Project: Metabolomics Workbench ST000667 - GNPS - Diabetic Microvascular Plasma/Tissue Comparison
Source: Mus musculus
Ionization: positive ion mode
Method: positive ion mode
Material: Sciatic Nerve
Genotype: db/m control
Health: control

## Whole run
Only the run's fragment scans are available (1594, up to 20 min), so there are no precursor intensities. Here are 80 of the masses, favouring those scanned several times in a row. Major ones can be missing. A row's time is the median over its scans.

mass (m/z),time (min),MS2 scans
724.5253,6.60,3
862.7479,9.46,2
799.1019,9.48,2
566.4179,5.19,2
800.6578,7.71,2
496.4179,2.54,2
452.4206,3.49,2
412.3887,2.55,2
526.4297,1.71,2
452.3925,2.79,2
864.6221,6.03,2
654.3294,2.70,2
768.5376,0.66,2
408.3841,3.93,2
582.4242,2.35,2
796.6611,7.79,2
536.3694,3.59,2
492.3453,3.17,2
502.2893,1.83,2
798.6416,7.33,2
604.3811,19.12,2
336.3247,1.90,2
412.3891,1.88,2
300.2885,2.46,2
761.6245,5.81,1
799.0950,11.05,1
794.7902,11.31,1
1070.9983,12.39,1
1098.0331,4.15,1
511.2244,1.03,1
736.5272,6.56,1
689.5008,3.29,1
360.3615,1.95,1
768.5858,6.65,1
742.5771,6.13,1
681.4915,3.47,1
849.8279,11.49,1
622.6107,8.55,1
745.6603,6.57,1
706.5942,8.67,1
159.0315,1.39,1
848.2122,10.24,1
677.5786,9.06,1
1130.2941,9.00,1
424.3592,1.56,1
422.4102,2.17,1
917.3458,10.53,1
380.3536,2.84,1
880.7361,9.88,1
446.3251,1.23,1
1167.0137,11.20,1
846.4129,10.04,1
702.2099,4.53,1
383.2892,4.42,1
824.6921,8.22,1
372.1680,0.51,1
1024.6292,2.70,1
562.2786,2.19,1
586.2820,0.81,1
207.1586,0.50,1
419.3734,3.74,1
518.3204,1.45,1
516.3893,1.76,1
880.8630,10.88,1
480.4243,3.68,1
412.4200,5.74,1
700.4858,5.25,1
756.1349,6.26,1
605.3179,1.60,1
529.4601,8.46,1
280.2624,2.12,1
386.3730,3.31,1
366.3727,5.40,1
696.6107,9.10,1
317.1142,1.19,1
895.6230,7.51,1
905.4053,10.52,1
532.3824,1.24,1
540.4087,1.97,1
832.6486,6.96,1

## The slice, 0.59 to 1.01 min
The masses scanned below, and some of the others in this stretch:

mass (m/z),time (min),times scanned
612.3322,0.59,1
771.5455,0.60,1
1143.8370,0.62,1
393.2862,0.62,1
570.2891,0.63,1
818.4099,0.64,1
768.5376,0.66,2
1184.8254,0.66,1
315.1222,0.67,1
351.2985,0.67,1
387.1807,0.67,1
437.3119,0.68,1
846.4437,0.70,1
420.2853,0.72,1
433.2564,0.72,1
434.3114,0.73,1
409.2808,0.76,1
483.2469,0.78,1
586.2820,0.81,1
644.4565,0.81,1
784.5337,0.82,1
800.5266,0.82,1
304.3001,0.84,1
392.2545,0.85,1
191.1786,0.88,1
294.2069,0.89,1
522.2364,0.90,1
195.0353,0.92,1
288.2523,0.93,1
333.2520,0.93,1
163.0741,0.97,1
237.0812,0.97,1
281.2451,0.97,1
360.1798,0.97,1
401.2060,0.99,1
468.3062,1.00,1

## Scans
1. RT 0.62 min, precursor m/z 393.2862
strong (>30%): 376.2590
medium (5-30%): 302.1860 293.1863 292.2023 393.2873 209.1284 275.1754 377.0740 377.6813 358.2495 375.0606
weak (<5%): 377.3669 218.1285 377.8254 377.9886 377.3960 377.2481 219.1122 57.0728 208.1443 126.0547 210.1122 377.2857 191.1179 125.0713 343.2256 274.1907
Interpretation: Tentatively CC(C)(C)C(=O)Nc1cc(NC(=O)C(C)(C)C)cc(NC(=O)C(C)(C)C)c1 (C21H33N3O3, [M+NH4]+). (p = 0.63). Class: Benzene and substituted derivatives.
Fragment ions:
  m/z 209.1284 C11H17N2O2+
  m/z 218.1285 C12H16N3O+
  m/z 275.1754 C16H23N2O2+
  m/z 292.2023 C16H26N3O2+
  m/z 293.1863 C16H25N2O3+
  m/z 302.1860 C19H26O3+•
  m/z 358.2495 C21H32N3O2+ loss of H2O + NH3
  m/z 376.2590 C21H34N3O3+ loss of NH3
  m/z 393.2873 C21H37N4O3+ precursor
Structure candidates for C21H33N3O3 [M+NH4]+, most likely first:
  63% CC(C)(C)C(=O)Nc1cc(NC(=O)C(C)(C)C)cc(NC(=O)C(C)(C)C)c1
  5% N-[3,5-bis(2-methylbutanoylamino)phenyl]-2-methylbutanamide, CCC(C)C(=O)Nc1cc(NC(=O)C(C)CC)cc(NC(=O)C(C)CC)c1
  32% something else

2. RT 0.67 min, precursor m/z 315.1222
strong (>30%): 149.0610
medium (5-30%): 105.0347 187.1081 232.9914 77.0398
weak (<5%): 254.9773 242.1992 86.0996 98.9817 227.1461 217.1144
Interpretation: Composition C18H19O5+; not identified further. A better scan would help confirm this.

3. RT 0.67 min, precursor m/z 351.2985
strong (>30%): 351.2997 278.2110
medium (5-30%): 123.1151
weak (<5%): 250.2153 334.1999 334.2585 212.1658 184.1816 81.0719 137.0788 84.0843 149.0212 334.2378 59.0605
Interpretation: Ranked ion formulas (unconfirmed): C21H39N2O2+, score 0.37.

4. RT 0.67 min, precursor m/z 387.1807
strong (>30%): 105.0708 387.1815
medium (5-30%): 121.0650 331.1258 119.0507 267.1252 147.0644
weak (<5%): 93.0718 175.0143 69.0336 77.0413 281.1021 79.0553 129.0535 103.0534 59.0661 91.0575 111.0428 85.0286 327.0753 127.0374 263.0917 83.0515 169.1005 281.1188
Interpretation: Likely formula C22H26O6 ([M+H]+, ion C22H27O6+). (p = 0.76).
Fragment ions:
  m/z 105.0708 C8H9+
  m/z 121.0650 C8H9O+
  m/z 147.0644 C6H11O4+
  m/z 387.1815 C22H27O6+ precursor
Structure candidates for C22H26O6 [M+H]+, most likely first:
  51% Cc1ccc(C2OC3COC(c4ccc(C)cc4)OC3C(C(O)CO)O2)cc1
  5% Cc1ccc(C2OCC(C(O)C(O)C3COC(c4ccc(C)cc4)O3)O2)cc1
  44% something else

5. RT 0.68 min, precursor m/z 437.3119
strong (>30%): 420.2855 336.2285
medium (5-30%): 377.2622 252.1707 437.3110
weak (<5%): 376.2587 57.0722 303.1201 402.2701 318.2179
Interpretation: Ion formula probably C23H41N4O4+. (p = 0.77).
Fragment ions:
  m/z 252.1707 C13H22N3O2+
  m/z 336.2285 C18H30N3O3+
  m/z 376.2587 C21H34N3O3+ loss of C2H7NO
  m/z 420.2855 C23H38N3O4+ loss of NH3
  m/z 437.3110 C23H41N4O4+ precursor

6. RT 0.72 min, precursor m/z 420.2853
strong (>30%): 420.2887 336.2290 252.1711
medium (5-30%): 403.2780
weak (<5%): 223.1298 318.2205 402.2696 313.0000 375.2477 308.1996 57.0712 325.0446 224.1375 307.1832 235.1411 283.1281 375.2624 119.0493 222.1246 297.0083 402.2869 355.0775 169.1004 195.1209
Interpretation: Likely formula C23H37N3O4 ([M+H]+, ion C23H38N3O4+). (p = 0.71).
Fragment ions:
  m/z 252.1711 C13H22N3O2+
  m/z 336.2290 C18H30N3O3+ loss of C5H8O
  m/z 420.2887 C23H38N3O4+ precursor

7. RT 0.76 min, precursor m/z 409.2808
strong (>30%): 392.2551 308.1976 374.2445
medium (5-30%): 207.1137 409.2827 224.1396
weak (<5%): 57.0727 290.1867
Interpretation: Ion formula probably C21H37N4O4+. (p = 0.89).
Fragment ions:
  m/z 207.1137 C11H15N2O2+
  m/z 224.1396 C11H18N3O2+
  m/z 308.1976 C16H26N3O3+
  m/z 374.2445 C21H32N3O3+ loss of H2O + NH3
  m/z 392.2551 C21H34N3O4+ loss of NH3
  m/z 409.2827 C21H37N4O4+ precursor
Structure candidates for C21H33N3O4 [M+NH4]+, most likely first:
  17% CC(C)(C)C(=O)Nc1cc(NC(=O)C(C)(C)C)c(O)c(NC(=O)C(C)(C)C)c1 (in silico)
  83% something else

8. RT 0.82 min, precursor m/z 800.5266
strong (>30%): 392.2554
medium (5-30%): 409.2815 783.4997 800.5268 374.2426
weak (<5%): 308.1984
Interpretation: Ion formula probably C42H70N7O8+. This ion alone may not settle the call. (p = 0.73).
Fragment ions:
  m/z 783.4997 C42H67N6O8+ loss of NH3
  m/z 800.5268 C42H70N7O8+ precursor

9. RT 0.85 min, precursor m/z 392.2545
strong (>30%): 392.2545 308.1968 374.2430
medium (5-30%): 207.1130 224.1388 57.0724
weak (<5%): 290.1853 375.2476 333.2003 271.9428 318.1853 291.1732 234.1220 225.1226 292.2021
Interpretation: Likely formula C21H33N3O4 ([M+H]+, ion C21H34N3O4+). (p = 0.74).
Fragment ions:
  m/z 207.1130 C11H15N2O2+
  m/z 224.1388 C11H18N3O2+
  m/z 290.1853 C16H24N3O2+
  m/z 308.1968 C16H26N3O3+ loss of C5H8O
  m/z 374.2430 C21H32N3O3+ loss of H2O
  m/z 392.2545 C21H34N3O4+ precursor
Structure candidates for C21H33N3O4 [M+H]+, most likely first:
  19% CC(C)(C)C(=O)Nc1cc(NC(=O)C(C)(C)C)c(O)c(NC(=O)C(C)(C)C)c1 (in silico)
  81% something else

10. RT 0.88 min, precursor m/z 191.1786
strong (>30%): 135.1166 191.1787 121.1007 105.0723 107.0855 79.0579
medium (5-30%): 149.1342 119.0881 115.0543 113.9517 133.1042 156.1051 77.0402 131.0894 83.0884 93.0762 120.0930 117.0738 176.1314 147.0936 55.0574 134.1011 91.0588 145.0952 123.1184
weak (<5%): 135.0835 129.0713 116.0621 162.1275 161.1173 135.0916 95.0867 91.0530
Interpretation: Composition C14H23+; not identified further. A better scan would help confirm this.

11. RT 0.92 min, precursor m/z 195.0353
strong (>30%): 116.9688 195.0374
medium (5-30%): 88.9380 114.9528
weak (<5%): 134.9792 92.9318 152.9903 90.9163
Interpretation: Likely inorganic or metal-containing ion. (p = 0.80)

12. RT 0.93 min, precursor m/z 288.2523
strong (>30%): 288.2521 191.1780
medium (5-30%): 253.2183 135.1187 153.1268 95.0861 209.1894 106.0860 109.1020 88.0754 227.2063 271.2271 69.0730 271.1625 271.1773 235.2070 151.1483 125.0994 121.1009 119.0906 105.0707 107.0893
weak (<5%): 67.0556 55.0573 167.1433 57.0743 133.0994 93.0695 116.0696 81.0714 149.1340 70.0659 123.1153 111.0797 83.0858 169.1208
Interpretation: Composition C16H34NO3+; not identified further.

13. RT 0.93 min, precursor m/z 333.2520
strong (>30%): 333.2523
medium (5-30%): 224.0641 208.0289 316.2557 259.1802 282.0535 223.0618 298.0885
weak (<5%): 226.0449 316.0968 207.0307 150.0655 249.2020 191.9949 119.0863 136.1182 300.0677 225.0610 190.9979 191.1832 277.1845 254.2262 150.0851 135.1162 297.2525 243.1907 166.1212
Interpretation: Fragments with one fitting formula: 135.1162 C10H15+, 119.0863 C9H11+.

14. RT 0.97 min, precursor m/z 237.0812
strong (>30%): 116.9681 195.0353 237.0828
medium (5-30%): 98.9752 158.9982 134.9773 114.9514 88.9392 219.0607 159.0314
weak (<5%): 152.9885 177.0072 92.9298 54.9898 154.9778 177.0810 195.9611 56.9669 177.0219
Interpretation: Likely inorganic or metal-containing ion. (p = 0.93)

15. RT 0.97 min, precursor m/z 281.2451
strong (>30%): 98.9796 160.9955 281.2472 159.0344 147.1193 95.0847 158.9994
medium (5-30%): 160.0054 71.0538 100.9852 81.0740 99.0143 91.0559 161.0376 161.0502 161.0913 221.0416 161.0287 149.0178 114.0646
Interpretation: Ion formula probably C18H33O2+. A better scan would help confirm this. Much of the strong signal is not assigned to this ion.

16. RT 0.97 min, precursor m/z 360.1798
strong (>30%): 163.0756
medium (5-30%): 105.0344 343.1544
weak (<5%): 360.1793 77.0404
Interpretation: [M+NH4]+ of C20H22O5; a weak lead is Di(propylene glycol) dibenzoate, CC(COCC(C)OC(=O)c1ccccc1)OC(=O)c1ccccc1 or something close to it. (p = 0.58).
Fragment ions:
  m/z 105.0344 C7H5O+
  m/z 163.0756 C10H11O2+
  m/z 343.1544 C20H23O5+ loss of NH3
  m/z 360.1793 C20H26NO5+ precursor
Structure candidates for C20H22O5 [M+NH4]+, most likely first:
  40% Di(propylene glycol) dibenzoate, CC(COCC(C)OC(=O)c1ccccc1)OC(=O)c1ccccc1
  8% 3-(3-benzoyloxypropoxy)propyl benzoate, O=C(OCCCOCCCOC(=O)c1ccccc1)c1ccccc1
  4% 2-(2-benzoyloxypropoxy)propyl benzoate, CC(COC(=O)c1ccccc1)OCC(C)OC(=O)c1ccccc1
  3% 2-(1-benzoyloxypropan-2-yloxy)propyl benzoate, CC(COC(=O)c1ccccc1)OC(C)COC(=O)c1ccccc1
  45% something else

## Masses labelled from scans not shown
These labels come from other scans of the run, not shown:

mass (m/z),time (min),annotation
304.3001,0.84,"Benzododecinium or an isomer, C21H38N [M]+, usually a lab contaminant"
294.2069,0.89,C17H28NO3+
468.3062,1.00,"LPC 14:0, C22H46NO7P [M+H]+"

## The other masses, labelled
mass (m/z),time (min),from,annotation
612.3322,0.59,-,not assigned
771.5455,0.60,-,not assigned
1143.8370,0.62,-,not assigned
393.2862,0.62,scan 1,"tentatively CC(C)(C)C(=O)Nc1cc(NC(=O)C(C)(C)C)cc(NC(=O)C(C)(C)C)c1, C21H33N3O3 [M+NH4]+, usually a lab contaminant"
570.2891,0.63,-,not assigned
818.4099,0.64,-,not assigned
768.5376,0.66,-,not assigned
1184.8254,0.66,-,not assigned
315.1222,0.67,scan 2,probably C18H19O5+
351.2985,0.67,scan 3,not assigned
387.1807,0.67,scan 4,probably C22H26O6 [M+H]+
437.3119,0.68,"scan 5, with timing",probably [M+NH4]+ of the molecule that gives 420.2853 (C23H37N3O4)
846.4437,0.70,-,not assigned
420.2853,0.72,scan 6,probably C23H37N3O4 [M+H]+
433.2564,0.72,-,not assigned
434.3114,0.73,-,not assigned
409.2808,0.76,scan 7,tentatively C21H37N4O4+
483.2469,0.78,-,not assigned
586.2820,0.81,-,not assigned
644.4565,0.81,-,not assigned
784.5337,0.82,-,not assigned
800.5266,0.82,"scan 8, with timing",probably [2M+NH4]+ of the molecule that gives 392.2545 (C21H33N3O4)
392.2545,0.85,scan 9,probably C21H33N3O4 [M+H]+
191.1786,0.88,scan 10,probably C14H23+
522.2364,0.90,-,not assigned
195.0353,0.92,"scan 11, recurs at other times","probably an inorganic or metal-containing ion (perhaps background, or a peak's tail)"
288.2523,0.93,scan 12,probably C16H34NO3+
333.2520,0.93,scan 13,not assigned
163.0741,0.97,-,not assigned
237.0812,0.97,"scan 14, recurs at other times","probably an inorganic or metal-containing ion (perhaps background, or a peak's tail)"
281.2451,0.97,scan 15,tentatively C18H33O2+ (the spectrum may be mixed)
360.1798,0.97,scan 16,"tentatively Di(propylene glycol) dibenzoate or an isomer, C20H22O5 [M+NH4]+, usually a lab contaminant"
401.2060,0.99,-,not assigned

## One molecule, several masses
- At 0.72 min, 2 masses probably come from one molecule, C23H37N3O4: 420.2853 [M+H]+ and 437.3119 [M+NH4]+.
- At 0.85 min, 2 masses probably come from one molecule, C21H33N3O4: 392.2545 [M+H]+ and 800.5266 [2M+NH4]+.